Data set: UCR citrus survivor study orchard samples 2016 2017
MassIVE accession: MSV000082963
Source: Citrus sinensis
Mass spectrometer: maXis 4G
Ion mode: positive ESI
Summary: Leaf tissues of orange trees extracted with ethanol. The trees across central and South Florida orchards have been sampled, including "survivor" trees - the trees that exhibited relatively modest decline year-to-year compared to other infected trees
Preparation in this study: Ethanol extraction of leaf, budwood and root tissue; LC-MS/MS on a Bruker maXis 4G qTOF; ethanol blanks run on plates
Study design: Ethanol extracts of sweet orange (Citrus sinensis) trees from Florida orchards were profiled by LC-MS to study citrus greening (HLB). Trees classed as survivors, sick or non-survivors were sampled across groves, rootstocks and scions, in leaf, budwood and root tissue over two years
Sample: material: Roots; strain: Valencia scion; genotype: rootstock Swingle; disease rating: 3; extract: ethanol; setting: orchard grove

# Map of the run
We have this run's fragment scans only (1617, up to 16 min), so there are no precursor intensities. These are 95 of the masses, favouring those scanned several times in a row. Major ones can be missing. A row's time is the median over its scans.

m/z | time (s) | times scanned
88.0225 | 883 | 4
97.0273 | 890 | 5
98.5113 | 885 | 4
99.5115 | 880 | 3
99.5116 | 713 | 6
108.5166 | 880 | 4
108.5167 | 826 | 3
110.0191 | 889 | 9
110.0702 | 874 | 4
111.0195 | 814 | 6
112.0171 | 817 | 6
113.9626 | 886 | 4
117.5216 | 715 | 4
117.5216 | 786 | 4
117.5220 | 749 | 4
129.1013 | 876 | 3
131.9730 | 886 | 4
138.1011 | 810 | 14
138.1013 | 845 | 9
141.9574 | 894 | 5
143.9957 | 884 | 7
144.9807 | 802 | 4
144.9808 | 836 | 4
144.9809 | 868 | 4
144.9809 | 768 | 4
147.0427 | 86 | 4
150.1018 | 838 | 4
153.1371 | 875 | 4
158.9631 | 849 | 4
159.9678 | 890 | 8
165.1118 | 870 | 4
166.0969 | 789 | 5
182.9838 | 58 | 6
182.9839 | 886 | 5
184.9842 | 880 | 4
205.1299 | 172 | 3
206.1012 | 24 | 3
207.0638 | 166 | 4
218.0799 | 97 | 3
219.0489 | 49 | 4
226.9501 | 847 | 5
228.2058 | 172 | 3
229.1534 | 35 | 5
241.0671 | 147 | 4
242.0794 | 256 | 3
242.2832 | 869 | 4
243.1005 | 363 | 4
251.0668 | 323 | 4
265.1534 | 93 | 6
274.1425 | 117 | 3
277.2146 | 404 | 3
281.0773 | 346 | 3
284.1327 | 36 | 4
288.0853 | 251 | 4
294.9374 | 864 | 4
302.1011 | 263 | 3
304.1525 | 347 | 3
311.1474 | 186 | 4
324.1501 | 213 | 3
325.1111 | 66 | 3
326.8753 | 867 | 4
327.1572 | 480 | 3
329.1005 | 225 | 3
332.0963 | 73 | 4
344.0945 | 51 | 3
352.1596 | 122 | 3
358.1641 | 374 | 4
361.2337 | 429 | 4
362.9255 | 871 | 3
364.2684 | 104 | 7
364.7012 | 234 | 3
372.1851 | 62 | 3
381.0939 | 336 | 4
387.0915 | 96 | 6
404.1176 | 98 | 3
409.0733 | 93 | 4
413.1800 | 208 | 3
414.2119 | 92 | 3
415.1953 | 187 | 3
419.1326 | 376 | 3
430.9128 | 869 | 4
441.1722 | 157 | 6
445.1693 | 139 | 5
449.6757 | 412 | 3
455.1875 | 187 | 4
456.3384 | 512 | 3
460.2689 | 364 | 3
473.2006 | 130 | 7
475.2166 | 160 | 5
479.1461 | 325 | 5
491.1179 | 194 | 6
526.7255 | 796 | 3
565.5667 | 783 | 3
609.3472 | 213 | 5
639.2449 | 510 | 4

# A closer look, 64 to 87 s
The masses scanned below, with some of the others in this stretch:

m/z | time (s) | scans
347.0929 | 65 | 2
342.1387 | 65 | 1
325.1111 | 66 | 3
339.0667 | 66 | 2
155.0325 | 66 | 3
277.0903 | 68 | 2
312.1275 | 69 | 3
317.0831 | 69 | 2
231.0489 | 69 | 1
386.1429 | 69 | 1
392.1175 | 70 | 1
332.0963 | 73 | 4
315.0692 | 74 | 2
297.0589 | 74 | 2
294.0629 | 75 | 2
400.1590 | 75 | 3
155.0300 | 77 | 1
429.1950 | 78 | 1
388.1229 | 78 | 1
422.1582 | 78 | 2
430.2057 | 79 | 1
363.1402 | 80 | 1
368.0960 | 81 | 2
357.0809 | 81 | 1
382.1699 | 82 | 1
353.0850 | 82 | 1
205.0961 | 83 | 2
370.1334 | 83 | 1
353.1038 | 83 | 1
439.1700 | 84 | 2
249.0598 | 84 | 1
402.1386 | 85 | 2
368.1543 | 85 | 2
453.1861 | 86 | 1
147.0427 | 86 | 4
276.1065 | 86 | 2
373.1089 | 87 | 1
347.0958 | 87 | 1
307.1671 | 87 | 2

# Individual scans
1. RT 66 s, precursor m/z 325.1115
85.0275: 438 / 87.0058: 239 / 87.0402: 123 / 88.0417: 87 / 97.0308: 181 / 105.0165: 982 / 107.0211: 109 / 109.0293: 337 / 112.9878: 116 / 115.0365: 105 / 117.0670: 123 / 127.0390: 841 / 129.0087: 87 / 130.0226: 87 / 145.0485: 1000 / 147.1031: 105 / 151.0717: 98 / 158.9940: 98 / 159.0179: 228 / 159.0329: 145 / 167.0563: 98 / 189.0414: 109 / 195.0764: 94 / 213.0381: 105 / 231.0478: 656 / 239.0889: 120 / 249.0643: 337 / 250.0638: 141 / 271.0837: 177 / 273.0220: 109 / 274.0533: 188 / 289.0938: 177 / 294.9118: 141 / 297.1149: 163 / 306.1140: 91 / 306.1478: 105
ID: Composition C12H21O10+; not identified further. Confidence 0.93.
Fragment ions: 85.0275 C4H5O2+; 87.0058 C3H3O3+; 105.0165 C3H5O4+; 127.0390 C6H7O3+; 145.0485 C6H9O4+; 213.0381 C9H9O6+; 231.0478 C9H11O7+; 297.1149 C11H21O9+ (loss of CO)

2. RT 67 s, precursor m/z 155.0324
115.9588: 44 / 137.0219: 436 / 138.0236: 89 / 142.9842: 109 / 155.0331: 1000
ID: Ion C7H7O4+, likely [M+H]+ of C7H6O4; structure open. Confidence 0.99. Likely class: Benzene and substituted derivatives.
Fragment ions: 137.0219 C7H5O3+ (loss of H2O); 155.0331 C7H7O4+ precursor
Ranked candidates for C7H6O4 [M+H]+: 22% 2,6-Dihydroxybenzoic acid, O=C(O)c1c(O)cccc1O; 8% 2,5-dihydroxybenzoic acid, O=C(O)c1cc(O)ccc1O; 7% 2,3-Dihydroxybenzoic acid, O=C(O)c1cccc(O)c1O; 6% 2,4-Dihydroxybenzoic acid, O=C(O)c1ccc(O)cc1O; 57% something else

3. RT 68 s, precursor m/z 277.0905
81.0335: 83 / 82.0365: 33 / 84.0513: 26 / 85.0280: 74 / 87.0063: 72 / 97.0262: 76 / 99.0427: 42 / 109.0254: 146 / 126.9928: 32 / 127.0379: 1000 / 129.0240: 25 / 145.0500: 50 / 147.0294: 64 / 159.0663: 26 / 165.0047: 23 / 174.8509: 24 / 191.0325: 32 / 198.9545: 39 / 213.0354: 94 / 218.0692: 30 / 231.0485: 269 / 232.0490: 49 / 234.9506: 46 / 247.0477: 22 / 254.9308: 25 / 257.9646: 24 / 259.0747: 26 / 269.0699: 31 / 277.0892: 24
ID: Composition C11H17O8+; not identified further. Confidence 0.98.
Fragment ions: 81.0335 C5H5O+; 85.0280 C4H5O2+; 87.0063 C3H3O3+; 97.0262 C5H5O2+; 99.0427 C5H7O2+; 127.0379 C6H7O3+; 231.0485 C9H11O7+ (loss of C2H6O); 277.0892 C11H17O8+ precursor

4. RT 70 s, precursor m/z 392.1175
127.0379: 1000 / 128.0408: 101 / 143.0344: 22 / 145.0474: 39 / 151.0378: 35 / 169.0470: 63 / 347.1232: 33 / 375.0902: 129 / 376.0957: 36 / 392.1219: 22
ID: Ion C15H22NO11+, likely [M+NH4]+ of C15H18O11; structure open. Confidence 0.97.
Fragment ions: 127.0379 C6H7O3+; 169.0470 C8H9O4+; 375.0902 C15H19O11+ (loss of NH3)
Ranked candidates for C15H18O11 [M+NH4]+: 18% O=C(O)CC(=O)OCC1OC(Oc2cc(O)cc(O)c2)C(O)C(O)C1O (in silico); 82% something else

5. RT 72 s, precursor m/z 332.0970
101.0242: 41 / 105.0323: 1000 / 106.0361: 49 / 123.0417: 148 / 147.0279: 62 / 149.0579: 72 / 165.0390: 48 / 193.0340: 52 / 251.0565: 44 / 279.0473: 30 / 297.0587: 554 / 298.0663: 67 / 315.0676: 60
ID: Ion C13H18NO9+, likely [M+NH4]+ of C13H14O9; structure open. Confidence 1.00.
Fragment ions: 105.0323 C7H5O+; 123.0417 C7H7O2+; 147.0279 C5H7O5+; 149.0579 C9H9O2+; 165.0390 C5H9O6+; 193.0340 C6H9O7+; 297.0587 C13H13O8+ (loss of H2O + NH3); 315.0676 C13H15O9+ (loss of NH3)
Ranked candidates for C13H14O9 [M+NH4]+: 50% 2-benzoyloxy-3,4,5-trihydroxyhexanedioic acid, O=C(OC(C(=O)O)C(O)C(O)C(O)C(=O)O)c1ccccc1; 4% O=C(OC(C(O)C(=O)O)C(O)C(O)C(=O)O)c1ccccc1 (in silico); 46% something else

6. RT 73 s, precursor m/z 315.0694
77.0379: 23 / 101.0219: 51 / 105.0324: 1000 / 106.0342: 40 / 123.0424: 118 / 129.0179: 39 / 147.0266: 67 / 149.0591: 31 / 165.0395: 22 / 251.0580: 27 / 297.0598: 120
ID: Comes out with scan 5, and together they fit one molecule, C13H14O9, as [M+NH4]+ there and [M+H]+ here. So this ion is probably C13H15O9+.
Fragment ions: 101.0219 C4H5O3+; 105.0324 C7H5O+; 123.0424 C7H7O2+; 147.0266 C5H7O5+; 297.0598 C13H13O8+ (loss of H2O)

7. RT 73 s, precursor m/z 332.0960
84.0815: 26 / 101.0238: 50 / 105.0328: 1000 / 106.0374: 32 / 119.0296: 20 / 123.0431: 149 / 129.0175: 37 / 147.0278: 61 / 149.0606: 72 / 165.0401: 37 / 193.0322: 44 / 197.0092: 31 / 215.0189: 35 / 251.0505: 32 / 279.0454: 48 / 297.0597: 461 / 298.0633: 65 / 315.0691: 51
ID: Ion C13H18NO9+, likely [M+NH4]+ of C13H14O9; structure open. Confidence 0.98.
Fragment ions: 101.0238 C4H5O3+; 105.0328 C7H5O+; 123.0431 C7H7O2+; 147.0278 C5H7O5+; 193.0322 C6H9O7+; 279.0454 C13H11O7+ (loss of 2 H2O + NH3); 297.0597 C13H13O8+ (loss of H2O + NH3); 315.0691 C13H15O9+ (loss of NH3)
Ranked candidates for C13H14O9 [M+NH4]+: 50% 2-benzoyloxy-3,4,5-trihydroxyhexanedioic acid, O=C(OC(C(=O)O)C(O)C(O)C(O)C(=O)O)c1ccccc1; 4% O=C(OC(C(O)C(=O)O)C(O)C(O)C(=O)O)c1ccccc1 (in silico); 46% something else

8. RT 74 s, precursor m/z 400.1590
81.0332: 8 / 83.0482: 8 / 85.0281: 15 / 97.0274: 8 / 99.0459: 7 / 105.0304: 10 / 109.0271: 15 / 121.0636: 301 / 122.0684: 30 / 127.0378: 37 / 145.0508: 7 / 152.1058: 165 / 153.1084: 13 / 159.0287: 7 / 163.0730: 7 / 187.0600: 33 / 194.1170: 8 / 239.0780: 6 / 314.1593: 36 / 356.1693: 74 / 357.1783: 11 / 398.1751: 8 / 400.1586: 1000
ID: Ion C18H26NO9+, likely [M+H]+ of C18H25NO9; structure open. Confidence 0.99. Likely class: Organooxygen compounds.
Fragment ions: 85.0281 C4H5O2+; 109.0271 C6H5O2+; 121.0636 C8H9O+; 127.0378 C6H7O3+; 152.1058 C9H14NO+; 187.0600 C8H11O5+; 314.1593 C15H24NO6+ (loss of C3H2O3); 356.1693 C17H26NO7+ (loss of CO2); 400.1586 C18H26NO9+ precursor
Ranked candidates for C18H25NO9 [M+H]+: 22% CNCCc1ccc(OC2OC(COC(=O)CC(=O)O)C(O)C(O)C2O)cc1 (in silico); 78% something else

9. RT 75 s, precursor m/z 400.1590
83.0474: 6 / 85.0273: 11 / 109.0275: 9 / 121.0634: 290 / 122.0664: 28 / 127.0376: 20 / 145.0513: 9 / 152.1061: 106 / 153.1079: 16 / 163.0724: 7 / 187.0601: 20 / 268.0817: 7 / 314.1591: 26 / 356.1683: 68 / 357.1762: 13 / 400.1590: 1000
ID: Ion C18H26NO9+, likely [M+H]+ of C18H25NO9; structure open. Confidence 0.99. Likely class: Organooxygen compounds.
Fragment ions: 121.0634 C8H9O+; 127.0376 C6H7O3+; 152.1061 C9H14NO+; 187.0601 C8H11O5+; 314.1591 C15H24NO6+ (loss of C3H2O3); 356.1683 C17H26NO7+ (loss of CO2); 400.1590 C18H26NO9+ precursor
Ranked candidates for C18H25NO9 [M+H]+: 22% CNCCc1ccc(OC2OC(COC(=O)CC(=O)O)C(O)C(O)C2O)cc1 (in silico); 78% something else

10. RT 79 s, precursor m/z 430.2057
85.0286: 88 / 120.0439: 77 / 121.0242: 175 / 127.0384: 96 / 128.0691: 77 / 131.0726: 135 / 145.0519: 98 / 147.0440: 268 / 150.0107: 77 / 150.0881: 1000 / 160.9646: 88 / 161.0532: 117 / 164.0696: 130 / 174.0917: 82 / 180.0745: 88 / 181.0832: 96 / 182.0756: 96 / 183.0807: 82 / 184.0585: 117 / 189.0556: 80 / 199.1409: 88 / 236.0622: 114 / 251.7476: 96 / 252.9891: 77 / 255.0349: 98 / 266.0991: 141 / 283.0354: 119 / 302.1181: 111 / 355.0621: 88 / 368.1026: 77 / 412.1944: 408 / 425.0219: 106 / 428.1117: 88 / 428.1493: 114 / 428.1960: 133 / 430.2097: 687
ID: Losses from the precursor: H2O to 412.1944. Low-mass fragments fit 85.0286 C4H5O2+.

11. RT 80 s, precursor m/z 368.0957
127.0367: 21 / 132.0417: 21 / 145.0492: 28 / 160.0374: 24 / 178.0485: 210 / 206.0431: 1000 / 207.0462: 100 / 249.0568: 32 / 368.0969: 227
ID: Ion C16H18NO9+, likely [M+H]+ of C16H17NO9; structure open. Confidence 0.98.
Fragment ions: 178.0485 C9H8NO3+; 206.0431 C10H8NO4+; 368.0969 C16H18NO9+ precursor
Ranked candidates for C16H17NO9 [M+H]+: 19% Xanthurenate-8-O-glucoside, O=C(O)c1cc(O)c2cccc(OC3OC(CO)C(O)C(O)C3O)c2n1; 3% O=C(O)c1cc(OC2OC(CO)C(O)C(O)C2O)c2cccc(O)c2n1; 78% something else

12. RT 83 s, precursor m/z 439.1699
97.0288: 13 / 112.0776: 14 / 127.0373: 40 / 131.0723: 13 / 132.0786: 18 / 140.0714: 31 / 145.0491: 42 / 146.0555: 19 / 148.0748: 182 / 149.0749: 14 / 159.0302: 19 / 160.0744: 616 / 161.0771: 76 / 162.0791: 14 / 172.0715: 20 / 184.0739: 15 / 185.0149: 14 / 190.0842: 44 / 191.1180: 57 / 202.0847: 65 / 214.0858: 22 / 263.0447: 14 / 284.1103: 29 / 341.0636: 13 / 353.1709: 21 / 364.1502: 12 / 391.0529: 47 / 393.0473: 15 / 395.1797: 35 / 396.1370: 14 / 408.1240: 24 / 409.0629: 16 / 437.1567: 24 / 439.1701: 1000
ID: Ion C20H27N2O9+, likely [M+H]+ of C20H26N2O9; structure open. Confidence 0.96.
Fragment ions: 127.0373 C6H7O3+; 145.0491 C6H9O4+; 148.0748 C9H10NO+; 160.0744 C10H10NO+; 190.0842 C11H12NO2+; 191.1180 C11H15N2O+; 202.0847 C12H12NO2+; 284.1103 C13H18NO6+; 395.1797 C19H27N2O7+ (loss of CO2); 439.1701 C20H27N2O9+ precursor
Ranked candidates for C20H26N2O9 [M+H]+: 18% CNCCc1c[nH]c2ccc(OC3OC(COC(=O)CC(=O)O)C(O)C(O)C3O)cc12 (in silico); 82% something else

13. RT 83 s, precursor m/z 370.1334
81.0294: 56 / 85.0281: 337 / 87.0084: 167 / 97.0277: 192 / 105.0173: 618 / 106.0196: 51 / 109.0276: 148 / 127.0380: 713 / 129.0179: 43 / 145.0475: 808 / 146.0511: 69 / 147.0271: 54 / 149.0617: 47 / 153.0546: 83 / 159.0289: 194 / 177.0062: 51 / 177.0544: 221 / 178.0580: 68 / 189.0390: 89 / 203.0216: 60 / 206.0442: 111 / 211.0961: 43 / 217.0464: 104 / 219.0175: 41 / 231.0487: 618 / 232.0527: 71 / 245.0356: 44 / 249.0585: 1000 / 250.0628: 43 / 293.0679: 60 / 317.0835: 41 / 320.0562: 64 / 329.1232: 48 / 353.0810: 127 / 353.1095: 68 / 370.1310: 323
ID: Ion C13H24NO11+, likely [M+NH4]+ of C13H20O11; structure open. Confidence 0.96.
Fragment ions: 85.0281 C4H5O2+; 87.0084 C3H3O3+; 97.0277 C5H5O2+; 105.0173 C3H5O4+; 109.0276 C6H5O2+; 127.0380 C6H7O3+; 129.0179 C5H5O4+; 145.0475 C6H9O4+; 147.0271 C5H7O5+; 153.0546 C8H9O3+; 159.0289 C6H7O5+; 177.0544 C10H9O3+; 189.0390 C7H9O6+; 206.0442 C10H8NO4+; 211.0961 C11H15O4+; 249.0585 C9H13O8+; 317.0835 C13H17O9+ (loss of 2 H2O + NH3); 370.1310 C13H24NO11+ precursor

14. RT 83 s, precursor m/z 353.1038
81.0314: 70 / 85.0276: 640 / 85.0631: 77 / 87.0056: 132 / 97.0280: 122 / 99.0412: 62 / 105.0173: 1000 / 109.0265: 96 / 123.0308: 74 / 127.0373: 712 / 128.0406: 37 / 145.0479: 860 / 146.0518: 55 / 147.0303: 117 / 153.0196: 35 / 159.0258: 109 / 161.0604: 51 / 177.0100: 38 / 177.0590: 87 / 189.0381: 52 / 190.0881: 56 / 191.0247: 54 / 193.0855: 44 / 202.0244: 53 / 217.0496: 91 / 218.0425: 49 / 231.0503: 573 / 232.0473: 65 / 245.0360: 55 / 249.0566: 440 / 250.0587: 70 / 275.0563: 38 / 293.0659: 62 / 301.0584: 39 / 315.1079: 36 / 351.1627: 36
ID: Ion formula probably C13H21O11+. Another ion of the same compound would help confirm this. Confidence 0.70.
Fragment ions: 85.0276 C4H5O2+; 85.0631 C5H9O+; 87.0056 C3H3O3+; 97.0280 C5H5O2+; 105.0173 C3H5O4+; 109.0265 C6H5O2+; 127.0373 C6H7O3+; 145.0479 C6H9O4+; 189.0381 C7H9O6+; 193.0855 C11H13O3+; 217.0496 C12H9O4+; 231.0503 C9H11O7+; 249.0566 C9H13O8+

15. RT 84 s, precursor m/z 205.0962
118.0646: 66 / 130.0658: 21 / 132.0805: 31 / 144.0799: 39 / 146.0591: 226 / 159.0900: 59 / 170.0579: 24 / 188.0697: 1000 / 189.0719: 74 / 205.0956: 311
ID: Neutral formula C11H12N2O2 ([M+H]+); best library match Tryptophan, SMILES NC(Cc1c[nH]c2ccccc12)C(=O)O. Ambiguous: O=C(O)CNCc1c[nH]c2ccccc12 fits too. Belongs to Organoheterocyclic compounds > Indoles and derivatives.
Fragment ions: 118.0646 C8H8N+ (loss of C3H5NO2); 132.0805 C9H10N+ (loss of C2H3NO2); 144.0799 C10H10N+ (loss of CH3NO2); 146.0591 C9H8NO+ (loss of C2H5NO); 159.0900 C10H11N2+ (loss of CH2O2); 170.0579 C11H8NO+ (loss of H2O + NH3); 188.0697 C11H10NO2+ (loss of NH3); 205.0956 C11H13N2O2+ precursor

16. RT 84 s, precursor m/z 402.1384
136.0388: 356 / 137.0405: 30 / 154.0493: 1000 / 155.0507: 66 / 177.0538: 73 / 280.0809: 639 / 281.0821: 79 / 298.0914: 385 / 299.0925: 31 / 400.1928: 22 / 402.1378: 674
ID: Ion C17H24NO10+, likely [M+H]+ of C17H23NO10; structure open. Confidence 0.80.
Fragment ions: 136.0388 C7H6NO2+; 154.0493 C7H8NO3+; 177.0538 C10H9O3+; 280.0809 C13H14NO6+; 298.0914 C13H16NO7+; 402.1378 C17H24NO10+ precursor
Ranked candidates for C17H23NO10 [M+H]+: 16% CC(C)(OC1OC(COC(=O)c2cc(N)ccc2O)C(O)C(O)C1O)C(=O)O (in silico); 3% CC(CC(=O)O)OC1OC(COC(=O)c2cc(N)ccc2O)C(O)C(O)C1O (in silico); 81% something else

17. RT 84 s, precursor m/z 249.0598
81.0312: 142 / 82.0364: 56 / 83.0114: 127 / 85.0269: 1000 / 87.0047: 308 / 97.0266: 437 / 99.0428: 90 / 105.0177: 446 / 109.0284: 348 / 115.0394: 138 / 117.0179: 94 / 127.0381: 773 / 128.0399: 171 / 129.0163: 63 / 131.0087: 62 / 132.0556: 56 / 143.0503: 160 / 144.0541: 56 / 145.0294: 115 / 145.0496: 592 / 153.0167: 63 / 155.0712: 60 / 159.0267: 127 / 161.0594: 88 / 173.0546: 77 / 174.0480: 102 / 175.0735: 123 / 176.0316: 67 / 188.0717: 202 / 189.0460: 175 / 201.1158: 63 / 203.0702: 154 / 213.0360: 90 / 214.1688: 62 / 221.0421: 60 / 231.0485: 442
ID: Elutes with scan 15, and the two masses fit one molecule, C11H12N2O2, as [M+H]+ there and [M+2Na-H]+ here. Going by this scan only: Ion formula probably C9H13O8+. Possibly formed in the source. Confidence 0.87.
Fragment ions: 83.0114 C4H3O2+; 85.0269 C4H5O2+; 97.0266 C5H5O2+; 99.0428 C5H7O2+; 105.0177 C3H5O4+; 109.0284 C6H5O2+; 115.0394 C5H7O3+; 117.0179 C4H5O4+; 127.0381 C6H7O3+; 129.0163 C5H5O4+; 145.0496 C6H9O4+; 153.0167 C7H5O4+; 159.0267 C6H7O5+ (loss of C3H6O3); 213.0360 C9H9O6+ (loss of 2 H2O); 231.0485 C9H11O7+ (loss of H2O)

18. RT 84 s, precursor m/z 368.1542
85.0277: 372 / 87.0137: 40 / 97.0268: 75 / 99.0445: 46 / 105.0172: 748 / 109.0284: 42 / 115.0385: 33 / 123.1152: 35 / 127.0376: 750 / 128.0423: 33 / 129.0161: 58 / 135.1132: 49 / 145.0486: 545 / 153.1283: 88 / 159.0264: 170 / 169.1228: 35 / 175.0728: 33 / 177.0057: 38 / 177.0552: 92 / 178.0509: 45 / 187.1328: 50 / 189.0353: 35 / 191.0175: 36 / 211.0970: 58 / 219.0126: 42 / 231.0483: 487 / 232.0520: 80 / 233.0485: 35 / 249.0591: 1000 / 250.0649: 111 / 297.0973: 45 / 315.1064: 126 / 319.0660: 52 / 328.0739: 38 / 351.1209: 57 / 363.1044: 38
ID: Ion C14H26NO10+, likely [M+NH4]+ of C14H22O10; structure open. Confidence 0.97.
Fragment ions: 85.0277 C4H5O2+; 97.0268 C5H5O2+; 99.0445 C5H7O2+; 105.0172 C3H5O4+; 109.0284 C6H5O2+; 127.0376 C6H7O3+; 129.0161 C5H5O4+; 145.0486 C6H9O4+; 159.0264 C6H7O5+; 187.1328 C10H19O3+; 249.0591 C9H13O8+; 297.0973 C14H17O7+; 315.1064 C14H19O8+ (loss of 2 H2O + NH3)

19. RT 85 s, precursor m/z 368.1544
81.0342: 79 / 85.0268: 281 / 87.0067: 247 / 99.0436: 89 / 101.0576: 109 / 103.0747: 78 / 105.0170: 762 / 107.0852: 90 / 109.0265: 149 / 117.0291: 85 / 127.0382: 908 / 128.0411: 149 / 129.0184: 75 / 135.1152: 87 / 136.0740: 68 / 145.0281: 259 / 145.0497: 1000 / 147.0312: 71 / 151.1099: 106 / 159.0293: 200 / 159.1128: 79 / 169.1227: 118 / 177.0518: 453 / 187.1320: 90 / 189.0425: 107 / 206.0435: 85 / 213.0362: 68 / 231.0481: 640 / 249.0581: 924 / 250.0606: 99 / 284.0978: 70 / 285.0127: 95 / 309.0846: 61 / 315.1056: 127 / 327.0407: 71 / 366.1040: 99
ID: Composition C14H26NO10+; not identified further. Confidence 1.00.
Fragment ions: 81.0342 C5H5O+; 85.0268 C4H5O2+; 87.0067 C3H3O3+; 99.0436 C5H7O2+; 101.0576 C5H9O2+; 103.0747 C5H11O2+; 105.0170 C3H5O4+; 107.0852 C8H11+; 109.0265 C6H5O2+; 127.0382 C6H7O3+; 129.0184 C5H5O4+; 135.1152 C10H15+; 145.0281 C9H5O2+; 145.0497 C6H9O4+; 151.1099 C10H15O+; 177.0518 C10H9O3+; 187.1320 C10H19O3+; 249.0581 C9H13O8+; 284.0978 C9H18NO9+ (loss of C5H8O); 315.1056 C14H19O8+ (loss of 2 H2O + NH3)

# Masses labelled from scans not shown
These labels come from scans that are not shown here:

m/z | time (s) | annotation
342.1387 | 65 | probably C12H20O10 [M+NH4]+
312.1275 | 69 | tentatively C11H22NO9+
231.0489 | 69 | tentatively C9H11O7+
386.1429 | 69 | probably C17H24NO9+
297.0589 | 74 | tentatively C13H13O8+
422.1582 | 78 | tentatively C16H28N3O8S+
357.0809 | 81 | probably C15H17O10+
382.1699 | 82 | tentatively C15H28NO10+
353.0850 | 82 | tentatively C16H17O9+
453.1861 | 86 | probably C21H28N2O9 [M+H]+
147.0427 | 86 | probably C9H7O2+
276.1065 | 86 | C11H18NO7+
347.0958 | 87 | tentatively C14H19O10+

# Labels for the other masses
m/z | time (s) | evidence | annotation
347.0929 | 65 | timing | probably [M+Na]+ of the molecule that gives 342.1387 (C12H20O10)
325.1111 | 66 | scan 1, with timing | probably [M+H]+ of the molecule that gives 342.1387 (C12H20O10)
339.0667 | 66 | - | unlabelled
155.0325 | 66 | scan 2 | probably C7H6O4 [M+H]+
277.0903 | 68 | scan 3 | C11H17O8+
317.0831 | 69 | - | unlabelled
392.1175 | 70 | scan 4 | probably C15H18O11 [M+NH4]+
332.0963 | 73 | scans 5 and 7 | probably C13H14O9 [M+NH4]+
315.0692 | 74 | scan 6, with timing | probably [M+H]+ of the molecule that gives 332.0963 (C13H14O9)
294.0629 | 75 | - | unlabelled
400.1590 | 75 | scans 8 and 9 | probably C18H25NO9 [M+H]+
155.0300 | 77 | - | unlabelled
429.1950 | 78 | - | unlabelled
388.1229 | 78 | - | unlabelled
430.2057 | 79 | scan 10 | unlabelled
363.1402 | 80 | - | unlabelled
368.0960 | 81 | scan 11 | probably C16H17NO9 [M+H]+
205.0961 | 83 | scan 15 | putatively Tryptophan or an isomer, C11H12N2O2 [M+H]+
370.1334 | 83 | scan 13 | probably C13H20O11 [M+NH4]+
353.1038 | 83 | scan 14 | tentatively C13H21O11+
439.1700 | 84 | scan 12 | probably C20H26N2O9 [M+H]+
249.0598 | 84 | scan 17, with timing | tentatively C9H13O8+, though it may just be [M+2Na-H]+ of the molecule that gives 205.0961 (putatively Tryptophan or an isomer)
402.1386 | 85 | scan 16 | probably C17H23NO10 [M+H]+
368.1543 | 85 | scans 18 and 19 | probably C14H22O10 [M+NH4]+
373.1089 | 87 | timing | probably [M+Na]+ of the molecule that gives 368.1543 (C14H22O10)
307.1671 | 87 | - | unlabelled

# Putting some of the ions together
- At 65 s, 3 masses probably come from one molecule, C12H20O10: 342.1387 [M+NH4]+, 325.1111 [M+H]+ and 347.0929 [M+Na]+.
- At 73 s, 2 masses probably come from one molecule, C13H14O9: 332.0963 [M+NH4]+ and 315.0692 [M+H]+.
- At 85 s, 2 masses probably come from one molecule, C14H22O10: 368.1543 [M+NH4]+ and 373.1089 [M+Na]+.